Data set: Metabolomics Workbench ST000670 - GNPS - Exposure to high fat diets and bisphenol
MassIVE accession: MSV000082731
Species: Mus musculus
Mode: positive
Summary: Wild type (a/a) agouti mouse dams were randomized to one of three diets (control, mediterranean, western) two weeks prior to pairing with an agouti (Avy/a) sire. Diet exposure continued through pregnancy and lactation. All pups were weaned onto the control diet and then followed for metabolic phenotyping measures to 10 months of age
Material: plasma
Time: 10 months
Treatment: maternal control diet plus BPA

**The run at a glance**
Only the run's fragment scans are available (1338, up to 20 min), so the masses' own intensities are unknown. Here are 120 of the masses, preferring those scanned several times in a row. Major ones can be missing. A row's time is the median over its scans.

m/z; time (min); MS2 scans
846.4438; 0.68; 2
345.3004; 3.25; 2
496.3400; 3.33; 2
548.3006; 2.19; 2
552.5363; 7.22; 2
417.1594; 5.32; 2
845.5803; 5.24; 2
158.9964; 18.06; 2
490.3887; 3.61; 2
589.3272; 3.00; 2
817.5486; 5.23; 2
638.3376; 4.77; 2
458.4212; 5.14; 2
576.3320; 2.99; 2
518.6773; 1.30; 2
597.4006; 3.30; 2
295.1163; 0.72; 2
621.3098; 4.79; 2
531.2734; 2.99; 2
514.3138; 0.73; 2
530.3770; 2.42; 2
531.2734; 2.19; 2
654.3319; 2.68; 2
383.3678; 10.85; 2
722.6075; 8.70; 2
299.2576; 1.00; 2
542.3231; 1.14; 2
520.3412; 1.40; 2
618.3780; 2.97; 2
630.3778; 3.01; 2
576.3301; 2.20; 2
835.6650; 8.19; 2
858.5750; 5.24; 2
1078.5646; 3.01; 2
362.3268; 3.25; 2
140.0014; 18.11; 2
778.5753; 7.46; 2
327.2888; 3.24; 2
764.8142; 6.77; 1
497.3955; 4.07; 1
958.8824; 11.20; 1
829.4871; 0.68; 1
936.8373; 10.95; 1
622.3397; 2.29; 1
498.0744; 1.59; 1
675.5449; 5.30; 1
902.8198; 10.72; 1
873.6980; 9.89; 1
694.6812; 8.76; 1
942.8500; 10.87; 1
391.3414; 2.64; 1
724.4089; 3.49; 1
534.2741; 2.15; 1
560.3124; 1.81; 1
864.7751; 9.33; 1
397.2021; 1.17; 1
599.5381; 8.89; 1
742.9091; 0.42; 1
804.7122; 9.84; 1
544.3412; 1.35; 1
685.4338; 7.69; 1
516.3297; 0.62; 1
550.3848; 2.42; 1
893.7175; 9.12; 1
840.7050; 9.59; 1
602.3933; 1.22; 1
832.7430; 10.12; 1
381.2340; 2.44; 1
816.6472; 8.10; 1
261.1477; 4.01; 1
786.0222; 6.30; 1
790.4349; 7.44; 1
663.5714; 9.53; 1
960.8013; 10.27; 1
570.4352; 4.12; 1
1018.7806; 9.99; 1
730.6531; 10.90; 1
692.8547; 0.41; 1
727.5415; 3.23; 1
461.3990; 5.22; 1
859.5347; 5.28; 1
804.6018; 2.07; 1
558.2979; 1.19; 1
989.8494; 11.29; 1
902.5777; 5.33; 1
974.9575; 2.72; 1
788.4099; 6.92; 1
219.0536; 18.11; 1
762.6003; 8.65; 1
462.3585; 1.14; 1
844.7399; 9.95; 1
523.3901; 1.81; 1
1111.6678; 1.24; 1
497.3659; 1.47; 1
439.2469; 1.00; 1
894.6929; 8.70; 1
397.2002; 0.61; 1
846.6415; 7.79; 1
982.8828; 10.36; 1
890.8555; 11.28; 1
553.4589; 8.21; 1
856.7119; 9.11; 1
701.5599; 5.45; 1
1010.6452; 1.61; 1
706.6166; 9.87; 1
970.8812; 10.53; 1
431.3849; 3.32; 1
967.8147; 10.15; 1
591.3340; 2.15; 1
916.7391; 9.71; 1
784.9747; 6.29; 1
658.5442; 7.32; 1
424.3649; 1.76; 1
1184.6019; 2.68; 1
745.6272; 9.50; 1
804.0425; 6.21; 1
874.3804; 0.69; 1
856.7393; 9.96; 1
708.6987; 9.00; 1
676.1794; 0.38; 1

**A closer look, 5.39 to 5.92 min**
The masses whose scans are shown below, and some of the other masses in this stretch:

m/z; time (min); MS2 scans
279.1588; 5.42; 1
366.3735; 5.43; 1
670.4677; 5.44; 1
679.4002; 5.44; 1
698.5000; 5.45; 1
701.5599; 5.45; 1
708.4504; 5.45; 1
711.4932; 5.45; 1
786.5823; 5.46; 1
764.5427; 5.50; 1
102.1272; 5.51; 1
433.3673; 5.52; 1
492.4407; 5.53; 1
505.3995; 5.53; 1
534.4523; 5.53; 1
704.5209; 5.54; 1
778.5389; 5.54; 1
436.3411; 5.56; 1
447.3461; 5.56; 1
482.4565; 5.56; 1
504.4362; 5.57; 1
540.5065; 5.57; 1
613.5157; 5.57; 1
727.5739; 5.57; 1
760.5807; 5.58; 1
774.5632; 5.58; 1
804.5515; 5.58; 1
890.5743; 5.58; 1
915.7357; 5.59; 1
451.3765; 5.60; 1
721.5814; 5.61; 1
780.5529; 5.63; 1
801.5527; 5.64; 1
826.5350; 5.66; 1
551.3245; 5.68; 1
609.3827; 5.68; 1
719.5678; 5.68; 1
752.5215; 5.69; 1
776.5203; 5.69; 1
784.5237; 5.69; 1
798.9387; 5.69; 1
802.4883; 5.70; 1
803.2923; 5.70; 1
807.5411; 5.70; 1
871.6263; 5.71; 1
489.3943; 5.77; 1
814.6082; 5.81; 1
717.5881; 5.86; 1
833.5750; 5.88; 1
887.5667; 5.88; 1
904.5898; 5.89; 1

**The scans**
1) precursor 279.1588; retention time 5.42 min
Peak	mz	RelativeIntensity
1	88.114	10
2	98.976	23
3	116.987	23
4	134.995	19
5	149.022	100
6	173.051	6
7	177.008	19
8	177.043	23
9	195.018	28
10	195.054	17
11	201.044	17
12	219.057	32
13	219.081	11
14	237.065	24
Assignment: Ion formula probably C16H23O4+. Much of the strong signal is not assigned to this ion.

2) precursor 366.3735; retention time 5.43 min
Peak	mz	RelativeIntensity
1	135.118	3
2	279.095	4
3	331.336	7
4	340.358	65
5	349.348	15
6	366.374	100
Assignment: Ion formula C24H48NO+; adduct and structure open.
Fragment ions: 135.118 C10H15+; 331.336 C24H43+ loss of H2O + NH3; 340.358 C22H46NO+ loss of C2H2; 349.348 C24H45O+ loss of NH3; 366.374 C24H48NO+ precursor

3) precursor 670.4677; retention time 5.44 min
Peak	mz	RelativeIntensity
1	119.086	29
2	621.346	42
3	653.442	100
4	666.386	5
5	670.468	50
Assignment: Likely formula C40H60O7 ([M+NH4]+, ion C40H64NO7+). A better scan would help confirm this.
Fragment ions: 119.086 C9H11+; 653.442 C40H61O7+ loss of NH3; 670.468 C40H64NO7+ precursor

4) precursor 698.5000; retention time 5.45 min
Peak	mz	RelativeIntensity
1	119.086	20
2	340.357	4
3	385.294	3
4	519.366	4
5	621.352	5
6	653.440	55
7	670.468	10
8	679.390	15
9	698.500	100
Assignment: Neutral losses: C2H4 to 670.468, C2H7N to 653.440. By mass alone: 119.086 C9H11+. Ranked ion formulas (unconfirmed): C42H68NO7+ 0.23; C35H73NO10P+ 0.08.

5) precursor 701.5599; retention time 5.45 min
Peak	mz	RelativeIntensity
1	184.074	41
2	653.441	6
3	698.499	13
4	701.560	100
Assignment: Lipid: SM 34:2;O2 (C39H77N2O6P, [M+H]+).
Fragment ions: 184.074 C5H15NO4P+; 701.560 C39H78N2O6P+ precursor

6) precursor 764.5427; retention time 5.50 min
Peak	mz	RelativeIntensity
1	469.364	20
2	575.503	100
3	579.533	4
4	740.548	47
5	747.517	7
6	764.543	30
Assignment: Ion formula probably C40H79NO10P+. Likely class: Glycerophospholipids.
Fragment ions: 469.364 C24H54O6P+; 575.503 C37H67O4+; 579.533 C37H71O4+; 747.517 C40H76O10P+ loss of NH3; 764.543 C40H79NO10P+ precursor

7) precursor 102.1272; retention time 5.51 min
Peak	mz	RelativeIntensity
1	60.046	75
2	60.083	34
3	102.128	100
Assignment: Ion formula probably C6H16N+.

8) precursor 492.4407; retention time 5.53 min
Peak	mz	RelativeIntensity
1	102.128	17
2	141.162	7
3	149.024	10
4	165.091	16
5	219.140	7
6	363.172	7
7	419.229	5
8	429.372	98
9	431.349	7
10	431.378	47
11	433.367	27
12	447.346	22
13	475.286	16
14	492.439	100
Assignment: Ion formula probably C31H58NO3+. A better scan would help confirm this.
Fragment ions: 165.091 C10H13O2+; 219.140 C14H19O2+; 429.372 C29H49O2+; 431.378 C28H49NO2+•; 433.367 C28H49O3+ loss of C3H9N; 492.439 C31H58NO3+ precursor

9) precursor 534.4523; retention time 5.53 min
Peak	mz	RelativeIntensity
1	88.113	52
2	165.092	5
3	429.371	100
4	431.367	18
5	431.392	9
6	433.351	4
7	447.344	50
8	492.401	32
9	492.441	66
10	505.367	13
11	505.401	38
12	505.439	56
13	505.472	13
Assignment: Ion formula probably C33H60NO4+. A better scan would help confirm this.
Fragment ions: 88.113 C5H14N+; 165.092 C10H13O2+; 429.371 C29H49O2+; 431.367 C32H47+; 492.441 C31H58NO3+ loss of C2H2O

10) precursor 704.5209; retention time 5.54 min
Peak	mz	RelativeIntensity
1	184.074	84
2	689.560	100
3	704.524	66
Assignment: Ion formula C38H75NO8P+; adduct and structure open.

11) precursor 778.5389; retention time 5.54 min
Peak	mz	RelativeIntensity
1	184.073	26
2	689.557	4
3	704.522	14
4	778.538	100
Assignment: Lipid: PC 36:6 (C44H76NO8P, [M+H]+).
Fragment ions: 184.073 C5H15NO4P+; 778.538 C44H77NO8P+ precursor

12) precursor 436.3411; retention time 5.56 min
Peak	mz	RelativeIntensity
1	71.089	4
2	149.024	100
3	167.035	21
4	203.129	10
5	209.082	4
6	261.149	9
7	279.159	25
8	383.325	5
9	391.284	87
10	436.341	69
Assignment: Likely formula C26H42O4 ([M+NH4]+, ion C26H46NO4+). Likely class: Benzene and substituted derivatives. A better scan would help confirm this.
Fragment ions: 149.024 C8H5O3+; 167.035 C8H7O4+; 203.129 C10H19O4+; 209.082 C11H13O4+; 279.159 C16H23O4+; 391.284 C24H39O4+ loss of C2H7N; 436.341 C26H46NO4+ precursor

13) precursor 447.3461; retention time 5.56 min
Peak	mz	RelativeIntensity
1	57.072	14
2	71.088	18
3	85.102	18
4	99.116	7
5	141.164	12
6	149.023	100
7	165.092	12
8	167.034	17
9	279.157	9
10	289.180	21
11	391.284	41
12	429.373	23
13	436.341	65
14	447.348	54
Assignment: Tentatively CC(C)C(C)OC(=O)CC(C)C1CCC2C3C(O)CC4CC(=O)CCC4(C)C3CCC12C or a related isomer (C28H46O4, [M+H]+). Likely class: Benzene and substituted derivatives.
Fragment ions: 85.102 C6H13+; 99.116 C7H15+; 141.164 C10H21+; 149.023 C8H5O3+; 165.092 C10H13O2+; 167.034 C8H7O4+; 289.180 C18H25O3+; 391.284 C24H39O4+ loss of C4H8; 447.348 C28H47O4+ precursor

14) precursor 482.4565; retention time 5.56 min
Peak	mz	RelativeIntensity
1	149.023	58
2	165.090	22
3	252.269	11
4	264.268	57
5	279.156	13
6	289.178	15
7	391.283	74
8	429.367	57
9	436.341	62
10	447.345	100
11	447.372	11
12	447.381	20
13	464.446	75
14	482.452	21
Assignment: Ion formula C30H60NO3+; adduct and structure open. Much of the strong signal is not assigned to this ion.

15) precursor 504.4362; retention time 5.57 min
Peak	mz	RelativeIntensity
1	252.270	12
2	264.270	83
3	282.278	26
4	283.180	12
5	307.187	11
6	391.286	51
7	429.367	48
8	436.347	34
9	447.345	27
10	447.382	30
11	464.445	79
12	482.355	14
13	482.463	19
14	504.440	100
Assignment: Tentatively the lipid Cer 30:1;O2 (C30H59NO3, [M+Na]+). A better scan would help confirm this.
Fragment ions: 252.270 C17H34N+; 264.270 C18H34N+; 282.278 C18H36NO+; 447.382 C27H52NaO3+ loss of C3H7N; 504.440 C30H59NNaO3+ precursor

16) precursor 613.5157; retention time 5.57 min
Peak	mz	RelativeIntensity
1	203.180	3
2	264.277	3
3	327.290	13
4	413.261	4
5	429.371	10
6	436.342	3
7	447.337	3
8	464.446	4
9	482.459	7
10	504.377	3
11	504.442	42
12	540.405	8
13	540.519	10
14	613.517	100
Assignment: Ion formula probably C40H69O4+. A better scan would help confirm this.

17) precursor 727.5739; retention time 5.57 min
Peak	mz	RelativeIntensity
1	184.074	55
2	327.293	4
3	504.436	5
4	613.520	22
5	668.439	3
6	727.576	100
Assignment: Fragments are those of a sphingomyelin. Mass fits SM 36:3;O2, C41H79N2O6P, as [M+H]+.
Fragment ions: 184.074 C5H15NO4P+; 727.576 C41H80N2O6P+ precursor

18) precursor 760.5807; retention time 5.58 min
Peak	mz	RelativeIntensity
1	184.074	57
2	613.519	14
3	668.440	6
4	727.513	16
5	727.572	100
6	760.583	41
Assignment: Ion formula probably C42H83NO8P+. A better scan would help confirm this. Much of the strong signal is not assigned to this ion.

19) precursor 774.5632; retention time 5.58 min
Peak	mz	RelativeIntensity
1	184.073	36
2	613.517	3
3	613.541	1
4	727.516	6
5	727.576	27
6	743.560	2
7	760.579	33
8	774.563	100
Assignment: Ion formula probably C42H81NO9P+. A better scan would help confirm this.

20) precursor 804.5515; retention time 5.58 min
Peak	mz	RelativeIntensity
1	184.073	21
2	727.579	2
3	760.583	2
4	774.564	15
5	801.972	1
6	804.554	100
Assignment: Level 3: PC 38:7 | C46H78NO8P | [M+H]+. Sum composition; the individual chains are not resolved.
Fragment ions: 184.073 C5H15NO4P+; 804.554 C46H79NO8P+ precursor

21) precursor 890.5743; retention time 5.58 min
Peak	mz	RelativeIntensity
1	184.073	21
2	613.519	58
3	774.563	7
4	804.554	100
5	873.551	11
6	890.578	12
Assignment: Ion formula probably C46H85NO13P+.

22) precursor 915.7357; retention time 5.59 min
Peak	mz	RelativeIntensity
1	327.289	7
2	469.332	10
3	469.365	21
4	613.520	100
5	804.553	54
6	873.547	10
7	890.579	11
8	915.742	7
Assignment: Ion formula probably C58H100NaO6+. A better scan would help confirm this.
Fragment ions: 327.289 C20H39O3+; 915.742 C58H100NaO6+ precursor

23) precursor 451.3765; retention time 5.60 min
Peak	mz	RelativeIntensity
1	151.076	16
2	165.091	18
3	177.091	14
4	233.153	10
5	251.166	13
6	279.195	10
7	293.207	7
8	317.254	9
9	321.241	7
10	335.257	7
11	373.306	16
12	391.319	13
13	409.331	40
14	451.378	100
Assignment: Neutral losses: C3H6 to 409.331.

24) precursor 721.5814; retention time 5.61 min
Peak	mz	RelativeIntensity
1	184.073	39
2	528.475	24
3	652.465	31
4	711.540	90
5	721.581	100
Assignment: Ion formula probably C39H82N2O7P+. A better scan would help confirm this.

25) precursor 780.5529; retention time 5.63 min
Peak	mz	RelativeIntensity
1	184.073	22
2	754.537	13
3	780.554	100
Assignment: Likely formula C44H78NO8P ([M+H]+, ion C44H79NO8P+). Likely class: Glycerophospholipids.
Fragment ions: 184.073 C5H15NO4P+; 754.537 C42H77NO8P+ loss of C2H2; 780.554 C44H79NO8P+ precursor

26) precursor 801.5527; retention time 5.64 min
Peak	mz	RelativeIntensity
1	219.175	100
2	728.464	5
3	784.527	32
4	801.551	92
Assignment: Tentatively Irganox 3114, CC(C)(C)c1cc(Cn2c(=O)n(Cc3cc(C(C)(C)C)c(O)c(C(C)(C)C)c3)c(=O)n(Cc3cc(C(C)(C)C)c(O)c(C(C)(C)C)c3)c2=O)cc(C(C)(C)C)c1O (C48H69N3O6, [M+NH4]+). Likely class: Benzene and substituted derivatives.
Possible structures for C48H69N3O6 [M+NH4]+ (probability): Irganox 3114, CC(C)(C)c1cc(Cn2c(=O)n(Cc3cc(C(C)(C)C)c(O)c(C(C)(C)C)c3)c(=O)n(Cc3cc(C(C)(C)C)c(O)c(C(C)(C)C)c3)c2=O)cc(C(C)(C)C)c1O 66%; none of these 34%
Fragment ions: 219.175 C15H23O+; 728.464 C44H62N3O6+ loss of C4H11N; 784.527 C48H70N3O6+ loss of NH3; 801.551 C48H73N4O6+ precursor

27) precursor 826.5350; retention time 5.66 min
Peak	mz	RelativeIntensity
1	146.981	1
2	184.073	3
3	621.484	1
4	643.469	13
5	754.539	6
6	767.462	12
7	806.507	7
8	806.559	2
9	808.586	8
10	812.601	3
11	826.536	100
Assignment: Appears at about the same time as scan 20, and together they fit one molecule, C46H78NO8P, as [M+H]+ there and [M+Na]+ here. That would make the ion C46H78NNaO8P+.
Fragment ions: 146.981 C2H5NaO4P+; 767.462 C43H69NaO8P+ loss of C3H9N; 826.536 C46H78NNaO8P+ precursor

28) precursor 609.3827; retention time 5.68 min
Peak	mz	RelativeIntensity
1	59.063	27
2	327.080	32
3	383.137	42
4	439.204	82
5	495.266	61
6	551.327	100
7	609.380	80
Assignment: Ion formula probably C36H54N2O4P+. This ion alone may not settle the call.
Fragment ions: 439.204 C26H32O4P+; 495.266 C30H40O4P+; 551.327 C34H48O4P+ loss of C2H6N2; 609.380 C36H54N2O4P+ precursor

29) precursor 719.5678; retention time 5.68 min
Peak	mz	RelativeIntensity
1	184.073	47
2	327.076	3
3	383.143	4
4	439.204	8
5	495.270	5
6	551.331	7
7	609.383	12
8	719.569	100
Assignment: Ion formula probably C39H80N2O7P+. A better scan would help confirm this.
Fragment ions: 184.073 C5H15NO4P+; 719.569 C39H80N2O7P+ precursor

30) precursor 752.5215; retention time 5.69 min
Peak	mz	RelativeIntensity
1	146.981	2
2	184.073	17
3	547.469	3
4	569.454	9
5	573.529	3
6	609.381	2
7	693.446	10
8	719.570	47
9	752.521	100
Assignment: Ion formula probably C40H76NNaO8P+.

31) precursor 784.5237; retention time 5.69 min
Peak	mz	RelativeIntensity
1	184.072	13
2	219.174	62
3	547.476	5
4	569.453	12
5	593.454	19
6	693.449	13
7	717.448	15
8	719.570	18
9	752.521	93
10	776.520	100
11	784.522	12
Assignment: Elutes with scan 26, and together they fit one molecule, C48H69N3O6, as [M+NH4]+ there and [M+H]+ here. So this ion is probably C48H70N3O6+.

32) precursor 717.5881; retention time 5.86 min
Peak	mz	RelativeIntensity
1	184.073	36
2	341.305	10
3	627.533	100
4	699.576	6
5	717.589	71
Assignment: Ion formula C40H82N2O6P+; adduct and structure open.

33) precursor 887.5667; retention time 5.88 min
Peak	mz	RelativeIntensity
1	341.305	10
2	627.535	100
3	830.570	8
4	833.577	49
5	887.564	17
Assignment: Likely formula C47H83O13P ([M+H]+, ion C47H84O13P+). Likely class: Glycerophospholipids.
Fragment ions: 341.305 C21H41O3+; 627.535 C41H71O4+; 887.564 C47H84O13P+ precursor

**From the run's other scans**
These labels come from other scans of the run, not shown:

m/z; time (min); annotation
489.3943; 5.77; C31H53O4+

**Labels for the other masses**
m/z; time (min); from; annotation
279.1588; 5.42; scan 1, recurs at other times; tentatively C16H23O4+ (the spectrum may be mixed) (perhaps background, or a peak's tail)
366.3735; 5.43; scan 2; C24H48NO+
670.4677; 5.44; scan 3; probably C40H60O7 [M+NH4]+
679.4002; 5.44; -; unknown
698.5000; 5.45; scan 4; unknown
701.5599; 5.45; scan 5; SM 34:2;O2, C39H77N2O6P [M+H]+
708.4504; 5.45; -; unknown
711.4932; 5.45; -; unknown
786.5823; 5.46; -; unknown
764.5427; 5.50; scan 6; tentatively C40H79NO10P+
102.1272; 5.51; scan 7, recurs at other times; tentatively C6H16N+ (perhaps background, or a peak's tail)
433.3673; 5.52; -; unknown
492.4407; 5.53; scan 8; tentatively C31H58NO3+
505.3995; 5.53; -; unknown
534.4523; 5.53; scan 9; tentatively C33H60NO4+
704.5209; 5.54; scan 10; probably C38H75NO8P+
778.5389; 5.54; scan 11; PC 36:6, C44H76NO8P [M+H]+
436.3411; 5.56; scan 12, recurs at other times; probably C26H42O4 [M+NH4]+ (perhaps background, or a peak's tail)
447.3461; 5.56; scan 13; tentatively CC(C)C(C)OC(=O)CC(C)C1CCC2C3C(O)CC4CC(=O)CCC4(C)C3CCC12C or an isomer, C28H46O4 [M+H]+
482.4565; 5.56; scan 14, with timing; probably [M+H]+ of the molecule that gives 504.4362 (tentatively Cer 30:1;O2)
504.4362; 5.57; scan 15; tentatively Cer 30:1;O2, C30H59NO3 [M+Na]+
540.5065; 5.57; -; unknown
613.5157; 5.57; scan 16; tentatively C40H69O4+
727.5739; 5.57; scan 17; SM 36:3;O2, C41H79N2O6P [M+H]+
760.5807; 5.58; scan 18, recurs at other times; tentatively C42H83NO8P+ (the spectrum may be mixed) (perhaps background, or a peak's tail)
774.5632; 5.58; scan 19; tentatively C42H81NO9P+
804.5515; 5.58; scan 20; PC 38:7, C46H78NO8P [M+H]+
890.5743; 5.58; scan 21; tentatively C46H85NO13P+
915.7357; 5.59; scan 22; tentatively C58H100NaO6+
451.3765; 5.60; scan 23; unknown
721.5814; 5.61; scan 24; tentatively C39H82N2O7P+
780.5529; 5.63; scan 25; probably C44H78NO8P [M+H]+
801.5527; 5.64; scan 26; tentatively Irganox 3114, C48H69N3O6 [M+NH4]+, usually a lab contaminant
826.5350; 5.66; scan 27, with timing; probably [M+Na]+ of the molecule that gives 804.5515 (PC 38:7)
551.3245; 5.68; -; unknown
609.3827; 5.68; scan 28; tentatively C36H54N2O4P+
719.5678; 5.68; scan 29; tentatively C39H80N2O7P+
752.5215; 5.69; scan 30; tentatively C40H76NNaO8P+
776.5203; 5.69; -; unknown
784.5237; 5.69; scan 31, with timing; probably [M+H]+ of the molecule that gives 801.5527 (tentatively Irganox 3114), usually a lab contaminant
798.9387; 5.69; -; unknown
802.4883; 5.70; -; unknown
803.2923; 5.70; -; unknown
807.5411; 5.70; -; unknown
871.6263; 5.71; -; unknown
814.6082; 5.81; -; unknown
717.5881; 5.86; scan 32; probably C40H82N2O6P+
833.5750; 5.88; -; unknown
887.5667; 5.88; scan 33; probably C47H83O13P [M+H]+
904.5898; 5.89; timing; probably [M+NH4]+ of the molecule that gives 887.5667 (C47H83O13P)

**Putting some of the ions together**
- At 5.57 min, 2 masses probably come from one molecule, tentatively Cer 30:1;O2 (C30H59NO3): 504.4362 [M+Na]+ and 482.4565 [M+H]+.
- At 5.58 min, 2 masses probably come from one molecule, PC 38:7 (C46H78NO8P): 804.5515 [M+H]+ and 826.5350 [M+Na]+.
- At 5.64 min, 2 masses probably come from one molecule, tentatively Irganox 3114 (C48H69N3O6), usually a lab contaminant: 801.5527 [M+NH4]+ and 784.5237 [M+H]+.
- At 5.88 min, 2 masses probably come from one molecule, C47H83O13P: 887.5667 [M+H]+ and 904.5898 [M+NH4]+.